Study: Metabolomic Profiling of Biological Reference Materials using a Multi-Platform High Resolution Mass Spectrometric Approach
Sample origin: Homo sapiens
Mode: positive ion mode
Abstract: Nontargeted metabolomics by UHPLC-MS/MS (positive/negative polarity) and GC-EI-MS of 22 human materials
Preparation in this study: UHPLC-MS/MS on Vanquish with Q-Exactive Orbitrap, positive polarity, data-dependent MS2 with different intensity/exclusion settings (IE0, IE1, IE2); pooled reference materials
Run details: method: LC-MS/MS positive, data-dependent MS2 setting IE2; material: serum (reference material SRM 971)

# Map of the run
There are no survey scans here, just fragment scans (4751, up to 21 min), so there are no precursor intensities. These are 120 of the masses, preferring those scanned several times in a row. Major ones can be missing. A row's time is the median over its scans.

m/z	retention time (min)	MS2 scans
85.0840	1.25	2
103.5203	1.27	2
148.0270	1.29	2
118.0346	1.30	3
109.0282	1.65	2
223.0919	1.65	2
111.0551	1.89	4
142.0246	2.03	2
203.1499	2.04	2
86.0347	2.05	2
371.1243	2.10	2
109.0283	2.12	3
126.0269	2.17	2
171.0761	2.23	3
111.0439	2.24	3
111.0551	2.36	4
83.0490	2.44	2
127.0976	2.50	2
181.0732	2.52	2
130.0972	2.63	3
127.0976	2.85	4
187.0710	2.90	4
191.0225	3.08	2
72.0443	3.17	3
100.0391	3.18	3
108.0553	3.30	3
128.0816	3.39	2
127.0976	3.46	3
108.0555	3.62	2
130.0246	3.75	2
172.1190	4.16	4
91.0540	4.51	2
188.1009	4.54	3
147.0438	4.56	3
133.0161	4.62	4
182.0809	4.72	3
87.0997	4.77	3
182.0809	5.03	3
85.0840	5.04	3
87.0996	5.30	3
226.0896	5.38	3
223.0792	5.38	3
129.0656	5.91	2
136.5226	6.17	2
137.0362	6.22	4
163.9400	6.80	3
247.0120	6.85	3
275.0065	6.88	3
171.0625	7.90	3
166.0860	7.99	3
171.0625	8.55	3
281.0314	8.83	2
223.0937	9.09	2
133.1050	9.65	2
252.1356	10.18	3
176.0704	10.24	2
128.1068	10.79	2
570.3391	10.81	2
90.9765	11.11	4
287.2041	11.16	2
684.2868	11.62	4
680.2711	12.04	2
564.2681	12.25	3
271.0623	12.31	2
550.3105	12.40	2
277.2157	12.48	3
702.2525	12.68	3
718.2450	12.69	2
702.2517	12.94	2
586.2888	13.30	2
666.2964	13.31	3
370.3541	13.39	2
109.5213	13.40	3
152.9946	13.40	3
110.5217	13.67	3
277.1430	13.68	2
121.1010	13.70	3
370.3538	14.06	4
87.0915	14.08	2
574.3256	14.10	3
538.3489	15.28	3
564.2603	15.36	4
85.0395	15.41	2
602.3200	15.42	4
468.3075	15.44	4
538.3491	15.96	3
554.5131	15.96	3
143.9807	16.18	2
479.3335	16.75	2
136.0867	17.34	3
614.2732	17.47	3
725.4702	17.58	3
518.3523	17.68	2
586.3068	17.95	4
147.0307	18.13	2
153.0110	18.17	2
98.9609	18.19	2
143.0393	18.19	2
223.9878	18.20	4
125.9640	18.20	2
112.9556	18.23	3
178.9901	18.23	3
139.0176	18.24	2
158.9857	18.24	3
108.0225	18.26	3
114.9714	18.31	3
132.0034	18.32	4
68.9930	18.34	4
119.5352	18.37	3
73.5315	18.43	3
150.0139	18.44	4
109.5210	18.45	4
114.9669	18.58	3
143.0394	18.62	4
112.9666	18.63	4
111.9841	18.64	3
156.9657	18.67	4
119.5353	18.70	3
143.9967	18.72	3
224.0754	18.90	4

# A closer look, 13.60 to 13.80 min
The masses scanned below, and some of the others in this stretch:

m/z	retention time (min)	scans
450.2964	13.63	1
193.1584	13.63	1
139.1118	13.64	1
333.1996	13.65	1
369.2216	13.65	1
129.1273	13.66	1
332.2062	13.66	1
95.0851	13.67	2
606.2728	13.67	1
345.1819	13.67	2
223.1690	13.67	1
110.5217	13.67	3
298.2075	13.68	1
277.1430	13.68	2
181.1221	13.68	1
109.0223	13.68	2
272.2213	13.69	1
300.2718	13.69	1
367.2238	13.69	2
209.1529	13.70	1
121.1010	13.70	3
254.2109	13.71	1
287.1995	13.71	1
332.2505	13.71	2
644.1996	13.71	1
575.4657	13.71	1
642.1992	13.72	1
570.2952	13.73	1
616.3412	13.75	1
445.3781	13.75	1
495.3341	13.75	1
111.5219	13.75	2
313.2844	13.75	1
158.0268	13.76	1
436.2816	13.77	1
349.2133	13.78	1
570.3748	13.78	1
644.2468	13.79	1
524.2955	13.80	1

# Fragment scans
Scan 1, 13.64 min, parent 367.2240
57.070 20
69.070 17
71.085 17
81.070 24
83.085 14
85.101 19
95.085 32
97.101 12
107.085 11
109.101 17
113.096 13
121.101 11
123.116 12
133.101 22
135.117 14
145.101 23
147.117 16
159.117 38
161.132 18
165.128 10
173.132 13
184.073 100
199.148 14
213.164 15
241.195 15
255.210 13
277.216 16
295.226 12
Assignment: Low-mass fragments fit 173.132 C13H17+, 165.128 C11H17O+, 161.132 C12H17+, 159.117 C12H15+, 147.117 C11H15+, 145.101 C11H13+, 135.117 C10H15+, 133.101 C10H13+, 123.116 C9H15+, 121.101 C9H13+, 113.096 C7H13O+, 109.101 C8H13+, 107.085 C8H11+, 97.101 C7H13+, 95.085 C7H11+, 85.101 C6H13+, 83.085 C6H11+, 81.070 C6H9+, 71.085 C5H11+, 69.070 C5H9+, 57.070 C4H9+. Candidate ion formulas, none certain: C17H36O6P+ 0.46. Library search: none.

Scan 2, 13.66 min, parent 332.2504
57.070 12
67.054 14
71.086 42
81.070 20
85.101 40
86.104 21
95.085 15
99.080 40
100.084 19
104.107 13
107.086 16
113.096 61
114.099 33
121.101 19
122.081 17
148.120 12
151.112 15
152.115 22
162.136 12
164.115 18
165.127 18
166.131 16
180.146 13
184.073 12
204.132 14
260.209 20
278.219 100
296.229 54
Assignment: Neutral losses: 2 H2O to 296.229, 3 H2O to 278.219. Low-mass fragments fit 122.081 C4H12NO3+, 121.101 C9H13+, 113.096 C7H13O+, 107.086 C8H11+, 104.107 C5H14NO+, 99.080 C6H11O+, 95.085 C7H11+, 85.101 C6H13+, 81.070 C6H9+, 71.086 C5H11+, 67.054 C5H7+, 57.070 C4H9+. No formula scored well. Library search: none.

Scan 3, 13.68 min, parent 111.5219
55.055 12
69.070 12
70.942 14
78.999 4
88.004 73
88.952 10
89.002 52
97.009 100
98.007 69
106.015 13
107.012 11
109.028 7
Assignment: No formula scored well. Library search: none.

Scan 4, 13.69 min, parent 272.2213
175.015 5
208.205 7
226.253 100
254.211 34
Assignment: Ion formula probably C15H30NO3+. Much of the strong signal is not assigned to this ion.

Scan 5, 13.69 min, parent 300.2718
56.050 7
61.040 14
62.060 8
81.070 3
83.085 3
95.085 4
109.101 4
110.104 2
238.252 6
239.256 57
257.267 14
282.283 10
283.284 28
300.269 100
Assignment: Neutral losses: HNCO to 257.267. Low-mass fragments fit 95.085 C7H11+, 62.060 C2H8NO+, 56.050 C3H6N+. No formula scored well. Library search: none.

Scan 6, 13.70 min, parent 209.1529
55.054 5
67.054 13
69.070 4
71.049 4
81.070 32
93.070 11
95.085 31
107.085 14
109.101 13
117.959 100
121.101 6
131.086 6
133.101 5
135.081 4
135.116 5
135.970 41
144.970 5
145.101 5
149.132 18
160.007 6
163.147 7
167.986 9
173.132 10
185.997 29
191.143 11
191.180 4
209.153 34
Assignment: The ion is C13H21O2+.

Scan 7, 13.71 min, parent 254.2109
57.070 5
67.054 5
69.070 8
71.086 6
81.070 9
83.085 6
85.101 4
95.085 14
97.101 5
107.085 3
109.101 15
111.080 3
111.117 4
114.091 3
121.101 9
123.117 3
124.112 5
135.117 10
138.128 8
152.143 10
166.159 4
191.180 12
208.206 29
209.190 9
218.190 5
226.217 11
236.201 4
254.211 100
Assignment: The ion is C15H28NO2+.
Peaks: 254.211: C15H28NO2+ (precursor) | 236.201: C15H26NO+ (loss of H2O) | 226.217: C14H28NO+ (loss of CO) | 218.190: C15H24N+ (loss of 2 H2O) | 209.190: C14H25O+ (loss of CH3NO) | 208.206: C14H26N+ (loss of CH2O2) | 191.180: C14H23+ (loss of CH5NO2) | 166.159: C11H20N+ (loss of C4H8O2) | 152.143: C10H18N+ (loss of C5H10O2) | 138.128: C9H16N+ (loss of C6H12O2) | 135.117: C10H15+ (loss of C5H13NO2) | 124.112: C8H14N+ (loss of C7H14O2) | 123.117: C9H15+ (loss of C6H13NO2) | 121.101: C9H13+ (loss of C6H15NO2) | 114.091: C6H12NO+ (loss of C9H16O) | 111.117: C8H15+ (loss of C7H13NO2) | 111.080: C7H11O+ (loss of C8H17NO) | 109.101: C8H13+ (loss of C7H15NO2) | 107.085: C8H11+ (loss of C7H17NO2) | 97.101: C7H13+ (loss of C8H15NO2) | 95.085: C7H11+ (loss of C8H17NO2) | 85.101: C6H13+ (loss of C9H15NO2) | 83.085: C6H11+ (loss of C9H17NO2) | 81.070: C6H9+ (loss of C9H19NO2) | 71.086: C5H11+ (loss of C10H17NO2) | 69.070: C5H9+ (loss of C10H19NO2) | 67.054: C5H7+ (loss of C10H21NO2) | 57.070: C4H9+ (loss of C11H19NO2)

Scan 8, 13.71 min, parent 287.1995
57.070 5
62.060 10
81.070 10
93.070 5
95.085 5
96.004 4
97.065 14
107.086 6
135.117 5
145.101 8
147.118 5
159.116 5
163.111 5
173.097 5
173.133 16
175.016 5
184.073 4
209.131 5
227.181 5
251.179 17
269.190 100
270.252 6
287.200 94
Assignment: C19H27O2+; most likely C19H26O2 as [M+H]+. No structure assigned. Class: Steroids and steroid derivatives.
Candidates for C19H26O2 [M+H]+, with the chance of each: CC12CCC3C(CC=C4CC(O)CCC43C)C1=CCC2=O, p=0.15 | CC12CCC3C(C=CC4=CCC(O)CC43C)C1CCC2=O, p=0.05 | CC12CCC3C(CC=C4CCCC(=O)C43C)C1CCC2=O, p=0.05 | none of these, p=0.75
Peaks: 287.200: C19H27O2+ (precursor) | 269.190: C19H25O+ (loss of H2O) | 251.179: C19H23+ (loss of 2 H2O) | 173.133: C13H17+ (loss of C6H10O2) | 173.097: C12H13O+ (loss of C7H14O) | 163.111: C11H15O+ (loss of C8H12O) | 159.116: C12H15+ (loss of C7H12O2) | 145.101: C11H13+ (loss of C8H14O2) | 135.117: C10H15+ (loss of C9H12O2) | 107.086: C8H11+ (loss of C11H16O2) | 97.065: C6H9O+ (loss of C13H18O) | 95.085: C7H11+ (loss of C12H16O2) | 93.070: C7H9+ (loss of C12H18O2) | 81.070: C6H9+ | 57.070: C4H9+

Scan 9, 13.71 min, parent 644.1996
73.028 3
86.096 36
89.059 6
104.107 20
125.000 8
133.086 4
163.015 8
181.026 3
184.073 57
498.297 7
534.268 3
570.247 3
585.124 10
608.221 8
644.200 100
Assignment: Low-mass fragments fit 133.086 C6H13O3+, 104.107 C5H14NO+, 89.059 C4H9O2+, 86.096 C5H12N+. No formula scored well. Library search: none.

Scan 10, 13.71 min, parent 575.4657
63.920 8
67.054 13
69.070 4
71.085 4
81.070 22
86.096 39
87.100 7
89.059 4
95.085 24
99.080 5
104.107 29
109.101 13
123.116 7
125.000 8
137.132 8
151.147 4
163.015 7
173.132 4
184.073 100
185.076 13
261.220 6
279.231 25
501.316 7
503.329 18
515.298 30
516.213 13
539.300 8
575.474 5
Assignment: Low-mass fragments fit 137.132 C10H17+, 123.116 C9H15+, 109.101 C8H13+, 104.107 C5H14NO+, 99.080 C6H11O+, 95.085 C7H11+, 86.096 C5H12N+, 81.070 C6H9+, 67.054 C5H7+. No formula scored well. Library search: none.

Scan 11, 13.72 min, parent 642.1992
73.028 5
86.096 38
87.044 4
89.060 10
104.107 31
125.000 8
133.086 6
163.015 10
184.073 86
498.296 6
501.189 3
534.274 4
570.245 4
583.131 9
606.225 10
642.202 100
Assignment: Neutral losses: HCl to 606.225. Low-mass fragments fit 133.086 C6H13O3+, 104.107 C5H14NO+, 89.060 C4H9O2+, 86.096 C5H12N+, 73.028 C3H5O2+. No formula scored well. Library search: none.

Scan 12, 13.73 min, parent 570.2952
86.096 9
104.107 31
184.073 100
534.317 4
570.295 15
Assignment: Low-mass fragments fit 104.107 C5H14NO+, 86.096 C5H12N+. No formula scored well. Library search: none.

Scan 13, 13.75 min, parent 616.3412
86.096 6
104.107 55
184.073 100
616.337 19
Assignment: Low-mass fragments fit 104.107 C5H14NO+, 86.096 C5H12N+. No formula scored well. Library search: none.

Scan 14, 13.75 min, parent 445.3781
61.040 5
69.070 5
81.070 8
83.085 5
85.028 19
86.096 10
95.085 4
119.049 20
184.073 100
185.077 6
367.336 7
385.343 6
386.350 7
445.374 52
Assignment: Low-mass fragments fit 86.096 C5H12N+, 85.028 C4H5O2+, 81.070 C6H9+. No formula scored well. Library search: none.

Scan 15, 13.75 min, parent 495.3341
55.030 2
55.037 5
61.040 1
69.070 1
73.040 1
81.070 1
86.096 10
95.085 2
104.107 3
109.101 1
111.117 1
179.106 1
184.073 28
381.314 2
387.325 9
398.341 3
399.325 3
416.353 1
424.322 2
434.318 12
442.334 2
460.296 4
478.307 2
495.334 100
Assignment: Neutral losses: H2O + NH3 to 460.296. Low-mass fragments fit 104.107 C5H14NO+, 95.085 C7H11+, 86.096 C5H12N+. No formula scored well. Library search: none.

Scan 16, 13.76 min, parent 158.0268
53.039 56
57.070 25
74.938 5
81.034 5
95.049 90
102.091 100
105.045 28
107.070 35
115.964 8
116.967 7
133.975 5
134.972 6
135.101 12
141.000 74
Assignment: The ion is C6H8NO2S+. Class: Benzene and substituted derivatives. This scan alone may not settle the call.
Peaks: 141.000: C6H5O2S+ (loss of NH3) | 95.049: C6H7O+ (loss of HNOS) | 81.034: C5H5O+ (loss of CH3NOS) | 53.039: C4H5+ (loss of C2H3NO2S)

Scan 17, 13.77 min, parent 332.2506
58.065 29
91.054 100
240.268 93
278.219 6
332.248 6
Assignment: Ion formula probably C18H35O5+. What was isolated is the M+1 isotope of that ion.

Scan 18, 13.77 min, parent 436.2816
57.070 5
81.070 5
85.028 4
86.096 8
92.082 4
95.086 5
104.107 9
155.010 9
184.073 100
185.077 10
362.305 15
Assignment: Ion formula probably C21H43NO6P+.
Peaks: 184.073: C5H15NO4P+ | 155.010: C3H8O5P+ | 104.107: C5H14NO+ | 95.086: C7H11+ | 86.096: C5H12N+ | 85.028: C4H5O2+ | 81.070: C6H9+ | 57.070: C4H9+

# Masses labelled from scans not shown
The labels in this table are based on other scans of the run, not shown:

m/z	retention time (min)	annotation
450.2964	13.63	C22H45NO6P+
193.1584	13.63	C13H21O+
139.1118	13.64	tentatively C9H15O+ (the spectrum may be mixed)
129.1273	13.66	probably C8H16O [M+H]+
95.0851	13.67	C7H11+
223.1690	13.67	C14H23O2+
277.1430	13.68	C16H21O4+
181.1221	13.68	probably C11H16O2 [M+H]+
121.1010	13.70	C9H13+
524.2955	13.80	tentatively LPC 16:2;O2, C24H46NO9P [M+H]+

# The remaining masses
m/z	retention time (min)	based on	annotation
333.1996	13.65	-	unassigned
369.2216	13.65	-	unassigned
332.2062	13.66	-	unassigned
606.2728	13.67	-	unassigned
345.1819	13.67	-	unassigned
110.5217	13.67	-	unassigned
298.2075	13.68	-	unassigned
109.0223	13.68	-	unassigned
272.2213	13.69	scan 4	tentatively C15H30NO3+ (the spectrum may be mixed)
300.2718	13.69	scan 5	unassigned
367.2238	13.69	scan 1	unassigned
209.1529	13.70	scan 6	probably C13H21O2+
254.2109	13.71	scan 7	C15H28NO2+
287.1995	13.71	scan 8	probably C19H26O2 [M+H]+
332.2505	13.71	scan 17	perhaps an isotope peak of C18H35O5+
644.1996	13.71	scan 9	unassigned
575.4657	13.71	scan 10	unassigned
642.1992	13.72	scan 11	unassigned
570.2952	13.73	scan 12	unassigned
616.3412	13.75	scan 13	unassigned
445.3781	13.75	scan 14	unassigned
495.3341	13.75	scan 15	unassigned
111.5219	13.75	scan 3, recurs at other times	unassigned (perhaps background, or a peak's tail)
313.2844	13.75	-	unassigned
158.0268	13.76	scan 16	probably C6H8NO2S+
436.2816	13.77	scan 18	tentatively C21H43NO6P+
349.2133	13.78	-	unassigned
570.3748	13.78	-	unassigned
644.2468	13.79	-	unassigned